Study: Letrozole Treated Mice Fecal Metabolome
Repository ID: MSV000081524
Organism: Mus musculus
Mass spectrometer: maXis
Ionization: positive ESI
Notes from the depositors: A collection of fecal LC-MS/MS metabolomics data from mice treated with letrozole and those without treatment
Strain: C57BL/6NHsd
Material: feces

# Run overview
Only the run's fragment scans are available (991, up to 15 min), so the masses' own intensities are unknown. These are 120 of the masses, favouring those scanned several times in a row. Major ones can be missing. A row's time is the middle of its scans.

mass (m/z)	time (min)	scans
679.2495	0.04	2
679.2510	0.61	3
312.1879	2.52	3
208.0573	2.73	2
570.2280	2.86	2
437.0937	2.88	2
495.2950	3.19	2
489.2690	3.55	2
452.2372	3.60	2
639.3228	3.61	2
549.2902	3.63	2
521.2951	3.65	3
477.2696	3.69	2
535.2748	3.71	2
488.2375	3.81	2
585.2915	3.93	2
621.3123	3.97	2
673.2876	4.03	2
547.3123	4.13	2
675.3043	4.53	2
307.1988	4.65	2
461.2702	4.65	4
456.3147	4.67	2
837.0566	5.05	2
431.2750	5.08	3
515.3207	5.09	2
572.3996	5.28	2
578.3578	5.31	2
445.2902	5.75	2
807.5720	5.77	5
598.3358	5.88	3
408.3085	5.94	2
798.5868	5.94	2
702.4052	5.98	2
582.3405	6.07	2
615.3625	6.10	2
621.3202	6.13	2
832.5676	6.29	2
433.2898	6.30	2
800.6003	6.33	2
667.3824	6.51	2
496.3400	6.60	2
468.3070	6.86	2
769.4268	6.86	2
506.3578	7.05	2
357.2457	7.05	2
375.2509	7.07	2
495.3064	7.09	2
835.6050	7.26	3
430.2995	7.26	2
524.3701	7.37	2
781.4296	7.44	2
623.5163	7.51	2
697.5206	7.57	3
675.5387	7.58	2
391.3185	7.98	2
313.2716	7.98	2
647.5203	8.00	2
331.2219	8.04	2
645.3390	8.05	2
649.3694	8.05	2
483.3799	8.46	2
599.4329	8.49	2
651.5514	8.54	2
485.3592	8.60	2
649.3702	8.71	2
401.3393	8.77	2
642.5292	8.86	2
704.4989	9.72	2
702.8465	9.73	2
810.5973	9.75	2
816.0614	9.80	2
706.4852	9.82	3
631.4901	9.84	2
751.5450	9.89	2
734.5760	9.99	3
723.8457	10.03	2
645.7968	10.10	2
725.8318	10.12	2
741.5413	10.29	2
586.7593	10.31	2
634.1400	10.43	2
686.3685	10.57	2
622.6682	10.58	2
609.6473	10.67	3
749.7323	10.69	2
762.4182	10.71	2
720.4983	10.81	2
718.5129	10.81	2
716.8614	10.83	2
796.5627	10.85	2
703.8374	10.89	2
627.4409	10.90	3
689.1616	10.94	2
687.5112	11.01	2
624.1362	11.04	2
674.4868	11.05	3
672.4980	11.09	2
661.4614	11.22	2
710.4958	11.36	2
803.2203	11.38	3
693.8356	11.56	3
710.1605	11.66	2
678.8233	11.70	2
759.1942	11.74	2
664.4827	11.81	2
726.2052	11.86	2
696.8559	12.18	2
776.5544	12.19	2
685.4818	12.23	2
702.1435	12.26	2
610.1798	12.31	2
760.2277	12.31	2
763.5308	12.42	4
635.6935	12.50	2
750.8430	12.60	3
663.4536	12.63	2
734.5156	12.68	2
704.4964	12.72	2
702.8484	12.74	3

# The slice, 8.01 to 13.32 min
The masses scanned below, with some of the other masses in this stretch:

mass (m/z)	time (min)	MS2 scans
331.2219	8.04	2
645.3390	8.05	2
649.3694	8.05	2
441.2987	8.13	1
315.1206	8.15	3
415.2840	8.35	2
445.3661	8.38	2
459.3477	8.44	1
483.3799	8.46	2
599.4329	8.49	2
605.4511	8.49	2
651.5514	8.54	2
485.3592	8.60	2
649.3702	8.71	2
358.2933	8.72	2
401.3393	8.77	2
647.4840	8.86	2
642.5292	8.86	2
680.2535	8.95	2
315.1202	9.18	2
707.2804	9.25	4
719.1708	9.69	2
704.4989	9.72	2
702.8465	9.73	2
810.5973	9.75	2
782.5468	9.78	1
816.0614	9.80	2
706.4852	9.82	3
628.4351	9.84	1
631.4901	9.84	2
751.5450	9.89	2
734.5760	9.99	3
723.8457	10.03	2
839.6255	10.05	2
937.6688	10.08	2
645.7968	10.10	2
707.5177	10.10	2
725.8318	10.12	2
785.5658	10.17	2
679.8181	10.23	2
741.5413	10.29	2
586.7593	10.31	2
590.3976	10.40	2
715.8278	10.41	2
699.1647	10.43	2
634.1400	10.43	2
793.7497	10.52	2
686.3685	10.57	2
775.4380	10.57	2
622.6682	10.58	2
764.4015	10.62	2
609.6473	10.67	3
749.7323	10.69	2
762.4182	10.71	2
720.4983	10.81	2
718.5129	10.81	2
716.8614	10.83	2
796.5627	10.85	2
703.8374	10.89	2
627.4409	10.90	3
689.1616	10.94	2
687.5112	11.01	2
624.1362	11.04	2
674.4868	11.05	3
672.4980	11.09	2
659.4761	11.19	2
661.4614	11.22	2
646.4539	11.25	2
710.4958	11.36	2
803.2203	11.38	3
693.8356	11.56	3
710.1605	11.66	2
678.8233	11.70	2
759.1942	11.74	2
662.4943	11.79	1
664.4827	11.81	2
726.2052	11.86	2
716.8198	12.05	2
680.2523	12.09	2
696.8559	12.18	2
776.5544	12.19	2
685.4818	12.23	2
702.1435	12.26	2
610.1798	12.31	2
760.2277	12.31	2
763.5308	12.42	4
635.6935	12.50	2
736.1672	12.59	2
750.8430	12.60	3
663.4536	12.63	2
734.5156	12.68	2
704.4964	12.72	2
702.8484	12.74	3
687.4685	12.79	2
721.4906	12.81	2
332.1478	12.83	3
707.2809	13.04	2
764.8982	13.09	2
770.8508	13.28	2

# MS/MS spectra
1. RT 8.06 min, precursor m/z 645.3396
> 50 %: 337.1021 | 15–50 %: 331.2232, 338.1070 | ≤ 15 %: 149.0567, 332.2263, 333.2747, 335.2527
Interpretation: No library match. Ranked ion formulas (unconfirmed): C37H50NaO8+, score 0.14.

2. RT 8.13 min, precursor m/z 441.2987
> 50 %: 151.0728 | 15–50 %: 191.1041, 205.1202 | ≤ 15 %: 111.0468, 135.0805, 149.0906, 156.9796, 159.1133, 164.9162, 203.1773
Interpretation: Ion formula C28H41O4+; adduct and structure open. Confidence 0.91.
Annotated peaks: 151.0728: C9H11O2+; 191.1041: C12H15O2+; 203.1773: C15H23+; 205.1202: C13H17O2+

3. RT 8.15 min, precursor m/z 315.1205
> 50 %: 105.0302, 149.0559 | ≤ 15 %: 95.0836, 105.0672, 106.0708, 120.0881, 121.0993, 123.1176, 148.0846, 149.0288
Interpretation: Best ion formula, uncertain: C18H19O5+. A better scan would help confirm this. Much of the strong signal is not assigned to this ion.

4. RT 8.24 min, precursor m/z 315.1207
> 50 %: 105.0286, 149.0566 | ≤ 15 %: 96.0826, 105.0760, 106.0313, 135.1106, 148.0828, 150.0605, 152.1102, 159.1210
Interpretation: Best ion formula, uncertain: C18H19O5+. A better scan would help confirm this. Much of the strong signal is not assigned to this ion.

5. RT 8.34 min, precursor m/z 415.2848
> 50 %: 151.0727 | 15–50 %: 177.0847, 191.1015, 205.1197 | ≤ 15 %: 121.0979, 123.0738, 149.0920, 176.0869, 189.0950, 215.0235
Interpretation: Best ion formula, uncertain: C26H39O4+. A better scan would help confirm this. Confidence 0.79.
Annotated peaks: 151.0727: C9H11O2+; 205.1197: C13H17O2+

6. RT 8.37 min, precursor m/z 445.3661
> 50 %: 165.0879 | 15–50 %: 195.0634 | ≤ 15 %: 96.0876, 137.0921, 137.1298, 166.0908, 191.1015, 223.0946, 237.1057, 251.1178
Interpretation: Best ion formula, uncertain: C29H49O3+. Much of the strong signal is not assigned to this ion.

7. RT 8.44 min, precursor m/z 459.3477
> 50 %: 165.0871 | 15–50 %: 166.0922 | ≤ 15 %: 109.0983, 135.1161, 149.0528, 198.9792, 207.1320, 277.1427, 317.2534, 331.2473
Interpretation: Ion formula C29H47O4+; adduct and structure open. A better scan would help confirm this. Much of the strong signal is not assigned to this ion.

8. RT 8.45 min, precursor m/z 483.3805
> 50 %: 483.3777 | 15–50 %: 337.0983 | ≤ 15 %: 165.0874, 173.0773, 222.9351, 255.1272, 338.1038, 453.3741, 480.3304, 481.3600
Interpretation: Best ion formula, uncertain: C30H52NaO3+. A better scan would help confirm this.

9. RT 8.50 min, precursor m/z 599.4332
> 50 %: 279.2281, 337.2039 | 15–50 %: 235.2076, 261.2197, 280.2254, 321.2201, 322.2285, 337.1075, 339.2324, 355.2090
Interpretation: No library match. Formula: undetermined.

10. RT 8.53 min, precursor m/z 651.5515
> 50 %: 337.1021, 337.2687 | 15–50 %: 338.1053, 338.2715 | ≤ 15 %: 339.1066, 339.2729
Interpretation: Ion formula C38H76NaO6+; adduct and structure open. This ion alone may not settle the call.

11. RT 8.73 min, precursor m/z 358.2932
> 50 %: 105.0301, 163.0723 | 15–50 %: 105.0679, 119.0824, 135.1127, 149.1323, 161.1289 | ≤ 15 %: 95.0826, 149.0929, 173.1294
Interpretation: Best ion formula, uncertain: C20H40NO4+. The call may need more than this one scan. Much of the strong signal is not assigned to this ion.

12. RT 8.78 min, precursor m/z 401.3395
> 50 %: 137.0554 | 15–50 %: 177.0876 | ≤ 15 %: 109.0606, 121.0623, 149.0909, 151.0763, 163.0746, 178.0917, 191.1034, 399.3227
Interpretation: Best ion formula, uncertain: C27H45O2+. The call may need more than this one scan. Much of the strong signal is not assigned to this ion.

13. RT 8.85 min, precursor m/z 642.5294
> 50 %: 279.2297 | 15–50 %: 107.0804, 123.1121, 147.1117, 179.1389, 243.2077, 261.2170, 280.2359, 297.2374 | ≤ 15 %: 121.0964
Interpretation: Ion C37H72NO7+, likely [M+NH4]+ of C37H68O7; structure open. A better scan would help confirm this. Confidence 0.72.
Annotated peaks: 243.2077: C18H27+; 261.2170: C18H29O+; 279.2297: C18H31O2+; 297.2374: C18H33O3+

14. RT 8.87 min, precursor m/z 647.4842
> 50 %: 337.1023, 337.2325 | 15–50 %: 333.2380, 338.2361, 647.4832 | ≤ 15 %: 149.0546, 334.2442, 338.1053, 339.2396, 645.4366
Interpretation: Comes out with scan 13, and together they fit one molecule, C37H68O7, as [M+NH4]+ there and [M+Na]+ here. That would make the ion C37H68NaO7+.

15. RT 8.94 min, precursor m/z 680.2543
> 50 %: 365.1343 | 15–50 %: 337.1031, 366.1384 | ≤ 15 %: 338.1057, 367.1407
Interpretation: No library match. Ranked ion formulas (unconfirmed): C32H42NO15+, score 0.27.

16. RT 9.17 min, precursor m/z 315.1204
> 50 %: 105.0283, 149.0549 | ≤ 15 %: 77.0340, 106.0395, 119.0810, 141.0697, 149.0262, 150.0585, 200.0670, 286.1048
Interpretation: Ion formula C18H19O5+; adduct and structure open. A better scan would help confirm this. Much of the strong signal is not assigned to this ion.

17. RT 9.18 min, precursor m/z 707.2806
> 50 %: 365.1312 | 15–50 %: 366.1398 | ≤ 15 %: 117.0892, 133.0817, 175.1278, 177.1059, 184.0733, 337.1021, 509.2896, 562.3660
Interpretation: [2M+Na]+ of C20H22O5; best candidate, uncertain: Di(propylene glycol) dibenzoate, CC(COCC(C)OC(=O)c1ccccc1)OC(=O)c1ccccc1. Confidence 0.53. Class: Benzene and substituted derivatives. This ion alone may not settle the call.
Annotated peaks: 117.0892: C6H13O2+; 365.1312: C20H22NaO5+

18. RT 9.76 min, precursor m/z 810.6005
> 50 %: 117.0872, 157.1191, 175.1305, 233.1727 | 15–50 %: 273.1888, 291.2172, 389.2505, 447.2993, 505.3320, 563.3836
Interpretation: Best ion formula, uncertain: C46H85NO8P+. A better scan would help confirm this. Confidence 0.72.
Annotated peaks: 175.1305: C9H19O3+; 233.1727: C12H25O4+; 291.2172: C18H29NO2+•; 447.2993: C27H44O3P+; 563.3836: C33H56O5P+

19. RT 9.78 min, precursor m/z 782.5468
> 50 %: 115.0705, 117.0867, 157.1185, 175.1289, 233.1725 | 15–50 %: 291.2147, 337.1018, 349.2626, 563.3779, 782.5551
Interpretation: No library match. Formula: undetermined.

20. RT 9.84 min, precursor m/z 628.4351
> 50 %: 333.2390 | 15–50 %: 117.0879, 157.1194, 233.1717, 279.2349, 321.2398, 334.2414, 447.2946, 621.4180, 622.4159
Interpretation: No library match. Formula: undetermined.

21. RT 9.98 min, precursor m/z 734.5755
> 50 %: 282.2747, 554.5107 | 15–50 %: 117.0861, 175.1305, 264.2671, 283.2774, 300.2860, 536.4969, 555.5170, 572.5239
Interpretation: Ion C40H80NO10+, likely [M+H]+ of C40H79NO10; structure open. Confidence 0.93. Class: Sphingolipids.
Annotated peaks: 175.1305: C9H19O3+; 264.2671: C18H34N+; 282.2747: C18H36NO+; 300.2860: C18H38NO2+; 536.4969: C34H66NO3+; 554.5107: C34H68NO4+

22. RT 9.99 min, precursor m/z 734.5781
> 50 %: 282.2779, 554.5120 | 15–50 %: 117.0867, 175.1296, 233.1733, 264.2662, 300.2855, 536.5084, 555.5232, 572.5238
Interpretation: Ion C40H80NO10+, likely [M+H]+ of C40H79NO10; structure open. Confidence 0.92. Class: Sphingolipids. A better scan would help confirm this.
Annotated peaks: 233.1733: C12H25O4+; 264.2662: C18H34N+; 282.2779: C18H36NO+; 300.2855: C18H38NO2+; 554.5120: C34H68NO4+

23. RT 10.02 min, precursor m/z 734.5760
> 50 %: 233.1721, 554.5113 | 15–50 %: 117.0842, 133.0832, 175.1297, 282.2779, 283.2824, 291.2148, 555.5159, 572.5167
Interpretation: Best ion formula, uncertain: C40H80NO10+. Confidence 0.89.
Annotated peaks: 175.1297: C9H19O3+; 233.1721: C12H25O4+; 282.2779: C18H36NO+; 291.2148: C15H31O5+; 554.5113: C34H68NO4+; 572.5167: C34H70NO5+

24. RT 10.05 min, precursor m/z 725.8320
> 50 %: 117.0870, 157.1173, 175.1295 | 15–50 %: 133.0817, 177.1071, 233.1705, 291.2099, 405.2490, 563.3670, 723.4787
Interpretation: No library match. Formula: undetermined.

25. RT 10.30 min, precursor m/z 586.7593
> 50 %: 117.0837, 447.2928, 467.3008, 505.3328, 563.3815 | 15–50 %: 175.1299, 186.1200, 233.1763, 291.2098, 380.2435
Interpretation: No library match. Formula: undetermined.

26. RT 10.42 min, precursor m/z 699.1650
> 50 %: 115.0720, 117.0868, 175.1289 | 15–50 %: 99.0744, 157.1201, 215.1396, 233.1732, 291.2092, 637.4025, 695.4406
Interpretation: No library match. Formula: undetermined.

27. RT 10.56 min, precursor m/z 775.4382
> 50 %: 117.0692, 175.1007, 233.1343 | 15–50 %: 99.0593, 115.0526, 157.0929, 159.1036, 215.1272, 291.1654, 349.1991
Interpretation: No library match. Formula: undetermined. Small ions: 117.0692 C9H9+, 115.0526 C9H7+.

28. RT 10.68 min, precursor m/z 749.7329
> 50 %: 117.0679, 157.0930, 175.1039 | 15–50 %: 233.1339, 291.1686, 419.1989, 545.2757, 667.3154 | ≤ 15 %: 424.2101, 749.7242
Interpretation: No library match. Formula: undetermined. Small ions: 117.0679 C9H9+.

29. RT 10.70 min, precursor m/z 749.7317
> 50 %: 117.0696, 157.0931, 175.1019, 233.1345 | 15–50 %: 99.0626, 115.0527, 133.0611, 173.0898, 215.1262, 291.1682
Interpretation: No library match. Formula: undetermined. Small ions: 173.0898 C7H13N2O3+, 117.0696 C9H9+, 115.0527 C9H7+.

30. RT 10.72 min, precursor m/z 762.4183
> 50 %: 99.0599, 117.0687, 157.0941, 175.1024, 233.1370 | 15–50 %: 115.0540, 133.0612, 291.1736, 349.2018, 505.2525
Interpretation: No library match. Formula: undetermined. Small ions: 117.0687 C9H9+, 115.0540 C9H7+.

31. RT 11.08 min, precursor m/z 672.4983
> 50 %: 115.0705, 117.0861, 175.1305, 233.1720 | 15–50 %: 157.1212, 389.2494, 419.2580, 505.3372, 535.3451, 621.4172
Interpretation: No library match. Formula: undetermined. Small ions: 157.1212 C9H17O2+.

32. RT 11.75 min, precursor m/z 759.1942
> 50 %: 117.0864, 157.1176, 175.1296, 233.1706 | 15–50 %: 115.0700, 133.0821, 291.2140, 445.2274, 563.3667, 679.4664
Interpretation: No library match. Formula: undetermined.

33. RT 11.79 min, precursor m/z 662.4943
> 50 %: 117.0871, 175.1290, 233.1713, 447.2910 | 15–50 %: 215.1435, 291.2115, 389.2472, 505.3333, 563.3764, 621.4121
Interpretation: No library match. Formula: undetermined.

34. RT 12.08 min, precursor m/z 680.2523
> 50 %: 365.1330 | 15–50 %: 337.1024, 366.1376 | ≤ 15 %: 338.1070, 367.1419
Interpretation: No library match. Ranked ion formulas (unconfirmed): C32H42NO15+, score 0.34.

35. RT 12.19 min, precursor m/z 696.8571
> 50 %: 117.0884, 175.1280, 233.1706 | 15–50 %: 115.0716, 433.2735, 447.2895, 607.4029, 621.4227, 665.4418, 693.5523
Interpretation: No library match. Formula: undetermined.

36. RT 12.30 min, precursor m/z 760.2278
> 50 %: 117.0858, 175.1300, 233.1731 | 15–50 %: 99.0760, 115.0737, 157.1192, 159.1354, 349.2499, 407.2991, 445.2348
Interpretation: Best ion formula, uncertain: C32H42NO20+.

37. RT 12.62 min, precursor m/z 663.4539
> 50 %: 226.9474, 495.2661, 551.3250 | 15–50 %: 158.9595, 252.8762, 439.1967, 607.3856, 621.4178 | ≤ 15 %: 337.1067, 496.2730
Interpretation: Ion formula C42H64O4P+; adduct and structure open.

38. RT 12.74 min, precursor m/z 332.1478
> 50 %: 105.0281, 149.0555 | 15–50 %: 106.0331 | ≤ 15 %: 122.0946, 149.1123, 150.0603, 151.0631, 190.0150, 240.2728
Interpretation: Best ion formula, uncertain: C18H22NO5+. The call may need more than this one scan. Much of the strong signal is not assigned to this ion.

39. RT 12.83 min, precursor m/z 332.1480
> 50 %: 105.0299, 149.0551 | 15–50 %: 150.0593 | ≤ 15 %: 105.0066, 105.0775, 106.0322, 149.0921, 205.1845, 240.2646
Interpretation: Best ion formula, uncertain: C18H22NO5+. The call may need more than this one scan. Much of the strong signal is not assigned to this ion.

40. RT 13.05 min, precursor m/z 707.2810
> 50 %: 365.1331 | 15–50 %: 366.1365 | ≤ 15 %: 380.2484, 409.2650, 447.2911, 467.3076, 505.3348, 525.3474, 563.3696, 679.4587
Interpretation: Best ion formula, uncertain: C40H44NaO10+. Confidence 0.50.

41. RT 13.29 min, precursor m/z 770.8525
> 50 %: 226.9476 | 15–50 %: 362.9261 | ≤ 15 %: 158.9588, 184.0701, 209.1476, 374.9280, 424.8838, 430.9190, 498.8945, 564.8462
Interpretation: Reads as salt cluster ion. A better scan would help confirm this. Confidence 0.88.

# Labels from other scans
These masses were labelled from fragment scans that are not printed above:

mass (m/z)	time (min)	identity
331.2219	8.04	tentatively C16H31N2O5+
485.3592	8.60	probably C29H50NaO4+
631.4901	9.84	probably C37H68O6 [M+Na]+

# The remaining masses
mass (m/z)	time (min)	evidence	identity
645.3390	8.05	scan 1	unknown
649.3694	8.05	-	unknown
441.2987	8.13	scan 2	C28H41O4+
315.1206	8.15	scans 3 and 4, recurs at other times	tentatively C18H19O5+ (the spectrum may be mixed) (perhaps background, or a peak's tail)
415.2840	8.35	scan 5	tentatively C26H39O4+
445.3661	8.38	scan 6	tentatively C29H49O3+ (the spectrum may be mixed)
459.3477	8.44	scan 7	probably C29H47O4+ (the spectrum may be mixed)
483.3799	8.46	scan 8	tentatively C30H52NaO3+
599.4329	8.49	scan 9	unknown
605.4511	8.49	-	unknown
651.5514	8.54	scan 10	probably C38H76NaO6+
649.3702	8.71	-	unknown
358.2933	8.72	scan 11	tentatively C20H40NO4+ (the spectrum may be mixed)
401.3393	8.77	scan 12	tentatively C27H45O2+ (the spectrum may be mixed)
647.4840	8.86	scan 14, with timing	probably [M+Na]+ of the molecule that gives 642.5292 (C37H68O7)
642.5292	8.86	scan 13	probably C37H68O7 [M+NH4]+
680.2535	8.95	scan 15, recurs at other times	unknown (perhaps background, or a peak's tail)
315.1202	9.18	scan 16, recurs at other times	probably C18H19O5+ (the spectrum may be mixed) (perhaps background, or a peak's tail)
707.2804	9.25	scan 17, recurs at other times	tentatively Di(propylene glycol) dibenzoate, C20H22O5 [2M+Na]+, usually a lab contaminant (perhaps background, or a peak's tail)
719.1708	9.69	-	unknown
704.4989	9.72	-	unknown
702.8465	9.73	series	likely an ethoxylated polymer, one of a series with steps of C2H4O
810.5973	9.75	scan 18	tentatively C46H85NO8P+
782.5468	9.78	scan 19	unknown
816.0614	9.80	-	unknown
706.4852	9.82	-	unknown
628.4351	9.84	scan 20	unknown
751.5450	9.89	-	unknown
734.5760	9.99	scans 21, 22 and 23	probably C40H79NO10 [M+H]+
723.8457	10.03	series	likely an ethoxylated polymer, one of a series with steps of C2H4O
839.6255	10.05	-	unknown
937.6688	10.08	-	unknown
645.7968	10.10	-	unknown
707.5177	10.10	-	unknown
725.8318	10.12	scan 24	unknown
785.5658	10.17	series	likely an ethoxylated polymer, one of a series with steps of C2H4O
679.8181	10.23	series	likely an ethoxylated polymer, one of a series with steps of C2H4O
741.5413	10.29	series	likely an ethoxylated polymer, one of a series with steps of C2H4O
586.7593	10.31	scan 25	unknown
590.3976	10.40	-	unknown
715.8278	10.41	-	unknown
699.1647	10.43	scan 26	unknown
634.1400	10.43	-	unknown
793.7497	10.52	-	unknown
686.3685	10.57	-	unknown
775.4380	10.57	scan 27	unknown
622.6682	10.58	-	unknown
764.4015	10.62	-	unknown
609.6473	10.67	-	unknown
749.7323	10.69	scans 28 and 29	unknown
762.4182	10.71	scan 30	unknown
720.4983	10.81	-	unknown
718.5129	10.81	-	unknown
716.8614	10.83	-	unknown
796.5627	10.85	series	likely an ethoxylated polymer, one of a series with steps of C2H4O
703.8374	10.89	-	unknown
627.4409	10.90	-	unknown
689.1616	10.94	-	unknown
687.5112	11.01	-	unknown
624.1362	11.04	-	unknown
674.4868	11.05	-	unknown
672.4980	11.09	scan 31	unknown
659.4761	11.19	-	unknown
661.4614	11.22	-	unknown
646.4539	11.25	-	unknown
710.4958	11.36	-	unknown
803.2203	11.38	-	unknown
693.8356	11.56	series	likely an ethoxylated polymer, one of a series with steps of C2H4O
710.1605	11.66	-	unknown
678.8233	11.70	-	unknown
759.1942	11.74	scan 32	unknown
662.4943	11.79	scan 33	unknown
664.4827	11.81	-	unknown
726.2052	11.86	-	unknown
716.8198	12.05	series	likely an ethoxylated polymer, one of a series with steps of C2H4O
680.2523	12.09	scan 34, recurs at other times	unknown (perhaps background, or a peak's tail)
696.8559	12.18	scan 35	unknown
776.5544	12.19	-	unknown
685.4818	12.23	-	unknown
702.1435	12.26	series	likely an ethoxylated polymer, one of a series with steps of C2H4O
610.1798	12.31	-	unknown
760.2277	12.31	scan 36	tentatively C32H42NO20+
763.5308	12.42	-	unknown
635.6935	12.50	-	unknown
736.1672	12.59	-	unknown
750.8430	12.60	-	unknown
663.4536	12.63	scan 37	probably C42H64O4P+
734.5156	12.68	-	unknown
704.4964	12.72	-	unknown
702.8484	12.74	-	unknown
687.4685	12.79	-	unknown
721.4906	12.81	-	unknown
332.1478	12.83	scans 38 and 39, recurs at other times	tentatively C18H22NO5+ (the spectrum may be mixed) (perhaps background, or a peak's tail)
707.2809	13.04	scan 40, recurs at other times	tentatively C40H44NaO10+ (perhaps background, or a peak's tail)
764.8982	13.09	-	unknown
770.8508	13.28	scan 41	probably a salt cluster ion

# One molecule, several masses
- At 8.86 min, 2 masses probably come from one molecule, C37H68O7: 642.5292 [M+NH4]+ and 647.4840 [M+Na]+.